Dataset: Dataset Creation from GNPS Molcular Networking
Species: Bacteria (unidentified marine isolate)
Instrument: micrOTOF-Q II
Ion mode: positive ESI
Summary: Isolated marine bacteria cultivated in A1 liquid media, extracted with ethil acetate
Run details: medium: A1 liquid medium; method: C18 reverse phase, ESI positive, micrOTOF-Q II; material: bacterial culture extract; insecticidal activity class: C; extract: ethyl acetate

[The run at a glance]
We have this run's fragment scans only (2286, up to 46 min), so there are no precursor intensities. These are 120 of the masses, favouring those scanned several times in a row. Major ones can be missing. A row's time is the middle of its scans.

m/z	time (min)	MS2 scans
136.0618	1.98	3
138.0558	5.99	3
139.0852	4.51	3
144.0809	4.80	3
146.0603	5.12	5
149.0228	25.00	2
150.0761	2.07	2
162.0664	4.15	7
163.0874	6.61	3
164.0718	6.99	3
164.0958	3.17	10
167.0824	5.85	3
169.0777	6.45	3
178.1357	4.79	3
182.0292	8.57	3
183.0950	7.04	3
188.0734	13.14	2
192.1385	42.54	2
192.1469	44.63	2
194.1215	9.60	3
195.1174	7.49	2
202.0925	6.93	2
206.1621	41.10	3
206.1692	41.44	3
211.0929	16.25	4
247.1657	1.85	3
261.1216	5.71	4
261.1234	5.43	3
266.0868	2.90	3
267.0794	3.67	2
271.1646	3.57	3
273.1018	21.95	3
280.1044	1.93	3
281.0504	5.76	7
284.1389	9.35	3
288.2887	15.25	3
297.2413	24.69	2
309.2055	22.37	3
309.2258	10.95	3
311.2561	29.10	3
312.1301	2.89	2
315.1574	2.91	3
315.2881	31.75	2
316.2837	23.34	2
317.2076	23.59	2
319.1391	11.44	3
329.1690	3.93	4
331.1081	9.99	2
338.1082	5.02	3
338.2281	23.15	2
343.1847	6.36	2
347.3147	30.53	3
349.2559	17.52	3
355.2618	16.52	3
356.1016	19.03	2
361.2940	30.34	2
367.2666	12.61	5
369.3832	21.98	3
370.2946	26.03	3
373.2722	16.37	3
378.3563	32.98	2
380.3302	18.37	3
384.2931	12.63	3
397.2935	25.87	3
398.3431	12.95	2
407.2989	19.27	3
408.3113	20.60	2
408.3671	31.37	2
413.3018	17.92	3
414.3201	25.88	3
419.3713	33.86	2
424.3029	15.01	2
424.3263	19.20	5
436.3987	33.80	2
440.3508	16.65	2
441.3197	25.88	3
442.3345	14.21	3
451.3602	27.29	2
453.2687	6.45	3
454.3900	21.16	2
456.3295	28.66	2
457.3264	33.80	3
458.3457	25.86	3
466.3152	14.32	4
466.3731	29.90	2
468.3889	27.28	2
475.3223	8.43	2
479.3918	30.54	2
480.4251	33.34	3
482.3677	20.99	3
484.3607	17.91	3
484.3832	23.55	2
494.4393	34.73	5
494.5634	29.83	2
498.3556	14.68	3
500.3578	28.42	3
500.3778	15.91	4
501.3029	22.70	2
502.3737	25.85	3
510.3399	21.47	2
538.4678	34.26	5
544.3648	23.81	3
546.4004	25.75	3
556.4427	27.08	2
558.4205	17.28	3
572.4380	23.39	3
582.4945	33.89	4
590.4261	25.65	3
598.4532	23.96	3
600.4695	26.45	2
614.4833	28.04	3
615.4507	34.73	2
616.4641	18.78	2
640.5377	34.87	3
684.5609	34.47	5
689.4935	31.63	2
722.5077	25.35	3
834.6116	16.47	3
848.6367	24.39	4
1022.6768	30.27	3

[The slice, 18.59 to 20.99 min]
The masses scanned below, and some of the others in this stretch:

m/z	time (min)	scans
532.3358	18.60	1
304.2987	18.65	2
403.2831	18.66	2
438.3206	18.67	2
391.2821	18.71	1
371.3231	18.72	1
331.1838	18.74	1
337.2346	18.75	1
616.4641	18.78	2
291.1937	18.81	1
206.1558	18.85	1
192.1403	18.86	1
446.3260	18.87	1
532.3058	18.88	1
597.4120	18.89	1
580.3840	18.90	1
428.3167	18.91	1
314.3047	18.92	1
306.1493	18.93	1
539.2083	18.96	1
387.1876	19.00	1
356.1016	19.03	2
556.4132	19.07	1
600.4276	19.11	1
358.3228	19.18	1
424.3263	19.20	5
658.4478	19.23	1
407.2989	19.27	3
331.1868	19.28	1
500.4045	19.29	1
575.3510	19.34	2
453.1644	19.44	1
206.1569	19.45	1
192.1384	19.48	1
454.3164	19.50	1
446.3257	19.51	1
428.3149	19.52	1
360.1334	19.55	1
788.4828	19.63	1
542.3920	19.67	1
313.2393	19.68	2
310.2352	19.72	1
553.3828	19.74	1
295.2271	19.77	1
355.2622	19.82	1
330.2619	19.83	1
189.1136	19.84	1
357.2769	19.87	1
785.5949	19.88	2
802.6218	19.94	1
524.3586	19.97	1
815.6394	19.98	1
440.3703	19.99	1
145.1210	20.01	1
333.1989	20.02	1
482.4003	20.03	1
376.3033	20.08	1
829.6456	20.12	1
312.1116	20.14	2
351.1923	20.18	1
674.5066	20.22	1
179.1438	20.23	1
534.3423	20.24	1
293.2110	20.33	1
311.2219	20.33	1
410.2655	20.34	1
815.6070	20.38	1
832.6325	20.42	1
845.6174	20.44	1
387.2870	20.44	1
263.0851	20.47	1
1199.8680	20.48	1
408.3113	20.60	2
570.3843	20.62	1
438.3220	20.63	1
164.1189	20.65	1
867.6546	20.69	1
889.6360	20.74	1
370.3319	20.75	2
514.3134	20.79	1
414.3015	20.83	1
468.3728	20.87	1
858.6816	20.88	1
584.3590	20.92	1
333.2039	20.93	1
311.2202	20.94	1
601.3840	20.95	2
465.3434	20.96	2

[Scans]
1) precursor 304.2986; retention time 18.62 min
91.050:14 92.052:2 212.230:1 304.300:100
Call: Ion formula probably C21H38N+.

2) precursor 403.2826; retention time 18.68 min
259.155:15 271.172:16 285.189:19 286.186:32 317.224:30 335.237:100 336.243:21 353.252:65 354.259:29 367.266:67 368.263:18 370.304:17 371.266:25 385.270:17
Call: Precursor loses H2O to 385.270. Peaks explained: 385.270 C25H37O3+, 335.237 C24H31O+, 317.224 C24H29+. Ion formula probably C25H39O4+.

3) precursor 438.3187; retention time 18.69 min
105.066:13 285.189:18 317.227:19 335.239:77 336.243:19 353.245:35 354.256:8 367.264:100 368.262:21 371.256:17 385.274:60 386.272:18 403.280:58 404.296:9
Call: Assigned product ions: 385.274 C25H37O3+, 367.264 C25H35O2+, 335.239 C24H31O+. Likely formula C25H40O5 ([M+NH4]+, ion C25H44NO5+). (p = 0.97). Class: Steroids and steroid derivatives.
Ranked candidates for C25H40O5 [M+NH4]+:
  COC(=O)CCC(C)C1CCC2C3C(=O)CC4CC(O)CCC4(C)C3CC(O)C12C: 43%
  other: 57%

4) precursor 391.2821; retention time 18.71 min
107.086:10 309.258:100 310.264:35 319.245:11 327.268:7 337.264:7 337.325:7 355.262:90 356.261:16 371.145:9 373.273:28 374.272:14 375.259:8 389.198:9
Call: Fragments: 373.273 C24H37O3+, 355.262 C24H35O2+, 309.258 C23H33+, 107.086 C8H11+. The ion is C24H39O4+. (p = 0.94) Class: Steroids and steroid derivatives.

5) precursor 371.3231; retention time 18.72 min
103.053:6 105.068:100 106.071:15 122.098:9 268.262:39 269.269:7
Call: Ion formula probably C21H43N2O3+. This scan alone may not settle the call. (p = 0.67)

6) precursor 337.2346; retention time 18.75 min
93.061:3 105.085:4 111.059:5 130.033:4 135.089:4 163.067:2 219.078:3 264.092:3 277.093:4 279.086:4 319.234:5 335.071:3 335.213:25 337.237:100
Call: Ion formula probably C20H33O4+. This scan alone may not settle the call.

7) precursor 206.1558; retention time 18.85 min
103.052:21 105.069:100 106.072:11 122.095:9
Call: Peaks explained: 105.069 C8H9+, 103.052 C8H7+. The ion is C13H20NO+. (p = 1.00)

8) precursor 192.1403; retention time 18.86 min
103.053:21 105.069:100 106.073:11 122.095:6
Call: Ranked ion formulas (unconfirmed): C12H18NO+ 0.36.

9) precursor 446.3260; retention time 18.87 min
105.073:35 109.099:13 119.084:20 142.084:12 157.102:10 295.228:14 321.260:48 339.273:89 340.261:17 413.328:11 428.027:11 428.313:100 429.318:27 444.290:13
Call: Precursor loses H2O to 428.313. Assigned product ions: 428.313 C27H42NO3+, 321.260 C24H33+. Ion formula probably C27H44NO4+. (p = 0.86)

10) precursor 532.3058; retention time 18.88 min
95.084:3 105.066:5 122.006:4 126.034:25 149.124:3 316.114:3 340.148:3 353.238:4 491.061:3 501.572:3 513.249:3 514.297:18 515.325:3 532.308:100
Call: Ranked ion formulas (unconfirmed): C25H46N3O7S+ 0.15.

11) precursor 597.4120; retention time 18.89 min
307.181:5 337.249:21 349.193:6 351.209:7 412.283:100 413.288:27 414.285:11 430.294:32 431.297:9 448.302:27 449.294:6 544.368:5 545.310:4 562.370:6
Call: Ranked ion formulas (unconfirmed): C32H57N2O8+ 0.27.

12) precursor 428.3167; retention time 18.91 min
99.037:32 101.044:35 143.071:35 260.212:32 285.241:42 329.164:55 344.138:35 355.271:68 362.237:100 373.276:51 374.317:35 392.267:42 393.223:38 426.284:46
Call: Ion formula probably C27H42NO3+. This ion alone may not settle the call. Much of the strong signal is not assigned to this ion.

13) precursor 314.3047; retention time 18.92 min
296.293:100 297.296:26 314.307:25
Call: Precursor loses H2O to 296.293. Ion formula probably C19H40NO2+. This scan alone may not settle the call. (p = 0.82)

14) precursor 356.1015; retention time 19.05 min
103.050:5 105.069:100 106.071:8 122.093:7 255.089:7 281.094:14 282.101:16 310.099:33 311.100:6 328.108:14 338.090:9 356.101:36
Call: Precursor loses C2H2O3 to 282.101. The ion is C21H14N3O3+. This scan alone may not settle the call.

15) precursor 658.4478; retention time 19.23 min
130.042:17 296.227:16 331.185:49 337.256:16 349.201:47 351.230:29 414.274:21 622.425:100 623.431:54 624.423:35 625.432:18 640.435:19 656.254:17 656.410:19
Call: Precursor loses H2O to 640.435, 2 H2O to 622.425.

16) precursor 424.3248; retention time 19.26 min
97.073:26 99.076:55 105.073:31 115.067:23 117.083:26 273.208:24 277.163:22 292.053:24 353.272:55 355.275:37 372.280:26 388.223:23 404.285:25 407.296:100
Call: Precursor loses NH3 to 407.296.

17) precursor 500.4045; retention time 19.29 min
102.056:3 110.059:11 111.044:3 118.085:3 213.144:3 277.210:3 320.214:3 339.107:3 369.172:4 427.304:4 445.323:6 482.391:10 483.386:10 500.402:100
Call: Precursor loses H2O to 482.391. Fragments with one fitting formula: 118.085 C5H12NO2+, 102.056 C4H8NO2+.

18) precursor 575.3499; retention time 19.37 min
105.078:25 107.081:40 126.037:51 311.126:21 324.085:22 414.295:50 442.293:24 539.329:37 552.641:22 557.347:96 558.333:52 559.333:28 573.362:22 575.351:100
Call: Precursor loses 2 H2O to 539.329.

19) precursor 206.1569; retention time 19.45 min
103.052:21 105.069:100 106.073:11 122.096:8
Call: Ranked ion formulas (unconfirmed): C10H24NOS+ 0.34.

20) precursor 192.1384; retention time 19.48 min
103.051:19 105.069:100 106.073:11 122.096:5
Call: Assigned ions: 122.096 C8H12N+, 105.069 C8H9+. The ion is C12H18NO+. (p = 1.00)

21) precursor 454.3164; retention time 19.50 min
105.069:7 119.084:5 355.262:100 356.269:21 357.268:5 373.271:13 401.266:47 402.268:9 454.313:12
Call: Fragment formulas: 401.266 C25H37O4+, 373.271 C24H37O3+, 355.262 C24H35O2+, 119.084 C9H11+, 105.069 C8H9+. Likely formula C25H40O6 ([M+NH4]+, ion C25H44NO6+). (p = 0.97).
Ranked candidates for C25H40O6 [M+NH4]+:
  CC(CCC(=O)O)C1CCC2C3C(O)CC4CC(OC=O)CCC4(C)C3CC(O)C12C (in silico): 8%
  CC(CC(C(=O)O)C(=O)O)C1CCC2C3CCC4CC(O)CCC4(C)C3CC(O)C12C: 6%
  other: 86%

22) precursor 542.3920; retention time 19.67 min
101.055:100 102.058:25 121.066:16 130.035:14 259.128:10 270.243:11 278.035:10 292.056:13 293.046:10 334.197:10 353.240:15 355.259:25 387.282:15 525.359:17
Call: Precursor loses NH3 to 525.359.

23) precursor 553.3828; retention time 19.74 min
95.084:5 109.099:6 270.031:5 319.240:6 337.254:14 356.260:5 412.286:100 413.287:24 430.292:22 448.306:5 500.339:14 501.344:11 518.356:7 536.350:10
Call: Precursor loses NH3 to 536.350. Fragment formulas: 536.350 C30H50NO7+, 500.339 C30H46NO5+, 337.254 C17H37O6+, 109.099 C8H13+. Ion formula probably C30H53N2O7+.

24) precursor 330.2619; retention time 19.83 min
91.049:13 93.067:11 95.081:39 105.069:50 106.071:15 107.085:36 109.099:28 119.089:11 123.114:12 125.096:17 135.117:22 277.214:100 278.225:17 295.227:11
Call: Likely formula C18H32O4 ([M+NH4]+, ion C18H36NO4+). (p = 0.94)

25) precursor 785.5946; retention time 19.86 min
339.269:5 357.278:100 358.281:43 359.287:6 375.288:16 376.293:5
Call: Assigned ions: 375.288 C24H39O3+, 357.278 C24H37O2+, 339.269 C24H35O+. The ion is C48H81O8+. (p = 1.00)

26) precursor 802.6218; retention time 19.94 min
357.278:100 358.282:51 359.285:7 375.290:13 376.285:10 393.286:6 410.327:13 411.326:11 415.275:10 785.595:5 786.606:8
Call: The ion is C48H84NO8+. This ion alone may not settle the call. (p = 0.90)

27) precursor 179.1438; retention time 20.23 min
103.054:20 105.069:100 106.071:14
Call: Ranked ion formulas (unconfirmed): C12H19O+ 0.23.

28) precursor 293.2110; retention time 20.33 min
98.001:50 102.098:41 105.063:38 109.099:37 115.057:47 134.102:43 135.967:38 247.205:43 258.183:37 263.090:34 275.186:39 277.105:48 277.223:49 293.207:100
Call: Precursor loses CH2O2 to 247.205. Ion formula probably C18H29O3+. This ion alone may not settle the call. Much of the strong signal is not assigned to this ion.

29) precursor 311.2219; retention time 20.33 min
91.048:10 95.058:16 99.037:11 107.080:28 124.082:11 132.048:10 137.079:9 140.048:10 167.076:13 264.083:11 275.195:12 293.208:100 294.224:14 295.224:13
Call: Precursor loses H2O to 293.208. Assigned product ions: 293.208 C18H29O3+, 137.079 C5H13O4+. Likely formula C18H30O4 ([M+H]+, ion C18H31O4+).

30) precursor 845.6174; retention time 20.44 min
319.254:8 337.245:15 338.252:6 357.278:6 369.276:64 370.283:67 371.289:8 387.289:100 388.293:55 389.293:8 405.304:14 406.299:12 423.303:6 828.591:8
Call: Fragments: 387.289 C25H39O3+, 369.276 C25H37O2+, 357.278 C24H37O2+. The ion is C50H85O10+. (p = 0.99).
Ranked candidates for C25H42O5 [2M+H]+:
  Cholic Acid, Methyl Ester, COC(=O)CCC(C)C1CCC2C3C(O)CC4CC(O)CCC4(C)C3CC(O)C12C: 20%
  COC(=O)CCC(C)C1CCC2C3C(O)CC4(O)CC(O)CCC4(C)C3CCC12C: 4%
  other: 76%

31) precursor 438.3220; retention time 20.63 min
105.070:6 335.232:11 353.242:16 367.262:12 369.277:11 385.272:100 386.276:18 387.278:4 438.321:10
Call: Fragment formulas: 385.272 C25H37O3+, 367.262 C25H35O2+, 353.242 C24H33O2+, 335.232 C24H31O+. Tentatively COC(=O)CCC(C)C1CCC2C3C(O)CC4CC(=O)CCC4(C)C3CC(O)C12C (C25H40O5, [M+NH4]+). (p = 0.51).
Ranked candidates for C25H40O5 [M+NH4]+:
  COC(=O)CCC(C)C1CCC2C3C(O)CC4CC(=O)CCC4(C)C3CC(O)C12C: 51%
  other: 49%

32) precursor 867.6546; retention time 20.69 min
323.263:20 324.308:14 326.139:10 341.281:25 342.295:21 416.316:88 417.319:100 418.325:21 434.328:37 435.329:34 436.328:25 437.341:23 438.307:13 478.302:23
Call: Ion formula probably C52H87N2O8+. This ion alone may not settle the call. (p = 0.53)

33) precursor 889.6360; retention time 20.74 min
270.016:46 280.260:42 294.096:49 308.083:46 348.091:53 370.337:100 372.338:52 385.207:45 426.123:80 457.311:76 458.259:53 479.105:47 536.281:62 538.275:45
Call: Ion formula probably C52H86N2NaO8+. This ion alone may not settle the call. (p = 0.83)

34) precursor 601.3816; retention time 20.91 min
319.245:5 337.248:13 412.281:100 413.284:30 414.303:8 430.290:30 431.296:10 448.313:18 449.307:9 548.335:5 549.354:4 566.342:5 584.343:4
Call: Peaks explained: 449.307 C30H41O3+, 412.281 C26H38NO3+. Likely formula C34H49NO7 ([M+NH4]+, ion C34H53N2O7+). (p = 0.92).
Ranked candidates for C34H49NO7 [M+NH4]+:
  CC(CCC(=O)NCC(=O)O)C1CCC2C3C(O)CC4CC(OC(=O)Cc5ccccc5)CCC4(C)C3CC(O)C12C (in silico): 9%
  CC(CCC(=O)NCC(=O)O)C1CCC2C3C(O)CC4CC(O)CCC4(C)C3CC(OC(=O)Cc3ccccc3)C12C (in silico): 5%
  other: 86%

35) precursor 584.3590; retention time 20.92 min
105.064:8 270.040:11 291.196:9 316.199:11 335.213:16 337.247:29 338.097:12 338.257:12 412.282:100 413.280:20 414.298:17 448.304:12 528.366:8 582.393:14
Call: Comes out with scan 34, and together they fit one molecule, C34H49NO7, as [M+NH4]+ there and [M+H]+ here. So this ion is probably C34H50NO7+.

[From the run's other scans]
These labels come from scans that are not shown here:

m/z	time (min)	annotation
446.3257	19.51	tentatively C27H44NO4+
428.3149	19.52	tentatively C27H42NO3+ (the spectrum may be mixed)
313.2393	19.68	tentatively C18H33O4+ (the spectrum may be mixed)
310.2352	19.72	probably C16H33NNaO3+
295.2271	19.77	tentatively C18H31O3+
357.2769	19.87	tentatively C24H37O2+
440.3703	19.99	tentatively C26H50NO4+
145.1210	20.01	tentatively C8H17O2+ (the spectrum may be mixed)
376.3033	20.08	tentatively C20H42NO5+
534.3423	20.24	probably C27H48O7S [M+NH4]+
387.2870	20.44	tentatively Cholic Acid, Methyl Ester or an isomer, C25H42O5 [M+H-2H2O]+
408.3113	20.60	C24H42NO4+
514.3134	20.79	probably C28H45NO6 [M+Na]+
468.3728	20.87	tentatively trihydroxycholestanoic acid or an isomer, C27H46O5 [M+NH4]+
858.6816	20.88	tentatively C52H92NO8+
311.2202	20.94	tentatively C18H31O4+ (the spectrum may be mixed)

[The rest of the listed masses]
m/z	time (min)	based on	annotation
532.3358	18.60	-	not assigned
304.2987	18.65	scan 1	tentatively C21H38N+
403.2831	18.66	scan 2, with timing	probably [M+H-H2O]+ of the molecule that gives 438.3206 (C25H40O5)
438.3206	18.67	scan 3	probably C25H40O5 [M+NH4]+
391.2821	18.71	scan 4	C24H39O4+
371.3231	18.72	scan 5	tentatively C21H43N2O3+
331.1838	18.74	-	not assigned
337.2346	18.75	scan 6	tentatively C20H33O4+
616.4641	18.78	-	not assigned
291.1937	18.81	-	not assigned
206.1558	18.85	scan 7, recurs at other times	C13H20NO+ (perhaps background, or a peak's tail)
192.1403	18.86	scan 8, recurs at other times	not assigned (perhaps background, or a peak's tail)
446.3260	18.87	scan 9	tentatively C27H44NO4+
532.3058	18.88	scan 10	not assigned
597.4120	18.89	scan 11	not assigned
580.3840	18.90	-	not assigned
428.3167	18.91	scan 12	tentatively C27H42NO3+ (the spectrum may be mixed)
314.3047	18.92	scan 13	tentatively C19H40NO2+
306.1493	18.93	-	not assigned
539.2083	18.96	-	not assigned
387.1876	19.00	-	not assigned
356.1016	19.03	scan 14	probably C21H14N3O3+
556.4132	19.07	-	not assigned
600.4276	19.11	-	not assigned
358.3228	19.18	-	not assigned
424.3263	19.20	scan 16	not assigned
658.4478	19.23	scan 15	not assigned
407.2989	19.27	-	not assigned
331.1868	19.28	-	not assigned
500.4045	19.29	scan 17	not assigned
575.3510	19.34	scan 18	not assigned
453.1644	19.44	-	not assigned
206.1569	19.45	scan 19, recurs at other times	not assigned (perhaps background, or a peak's tail)
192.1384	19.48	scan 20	C12H18NO+
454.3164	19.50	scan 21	probably C25H40O6 [M+NH4]+
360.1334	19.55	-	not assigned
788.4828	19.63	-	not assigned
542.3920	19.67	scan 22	not assigned
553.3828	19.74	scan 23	tentatively C30H53N2O7+
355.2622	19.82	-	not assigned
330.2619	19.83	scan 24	probably C18H32O4 [M+NH4]+
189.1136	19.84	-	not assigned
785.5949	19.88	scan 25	C48H81O8+
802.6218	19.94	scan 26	probably C48H84NO8+
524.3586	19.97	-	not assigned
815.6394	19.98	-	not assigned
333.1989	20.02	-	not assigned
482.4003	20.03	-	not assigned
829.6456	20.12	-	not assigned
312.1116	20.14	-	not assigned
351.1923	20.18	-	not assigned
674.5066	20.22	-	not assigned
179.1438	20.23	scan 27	not assigned
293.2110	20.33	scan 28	tentatively C18H29O3+ (the spectrum may be mixed)
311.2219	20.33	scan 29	probably C18H30O4 [M+H]+
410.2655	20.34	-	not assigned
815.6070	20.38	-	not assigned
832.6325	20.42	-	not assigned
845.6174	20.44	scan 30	C50H85O10+
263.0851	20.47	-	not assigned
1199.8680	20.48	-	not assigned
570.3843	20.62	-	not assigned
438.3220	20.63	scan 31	tentatively COC(=O)CCC(C)C1CCC2C3C(O)CC4CC(=O)CCC4(C)C3CC(O)C12C, C25H40O5 [M+NH4]+
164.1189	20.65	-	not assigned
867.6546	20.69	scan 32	tentatively C52H87N2O8+
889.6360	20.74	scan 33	tentatively C52H86N2NaO8+
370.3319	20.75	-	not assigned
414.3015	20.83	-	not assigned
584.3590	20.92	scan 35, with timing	probably [M+H]+ of the molecule that gives 601.3840 (C34H49NO7)
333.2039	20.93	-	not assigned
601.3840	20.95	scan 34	probably C34H49NO7 [M+NH4]+
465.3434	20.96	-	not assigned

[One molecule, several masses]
- At 18.67 min, 2 masses probably come from one molecule, C25H40O5: 438.3206 [M+NH4]+ and 403.2831 [M+H-H2O]+.
- At 20.95 min, 2 masses probably come from one molecule, C34H49NO7: 601.3840 [M+NH4]+ and 584.3590 [M+H]+.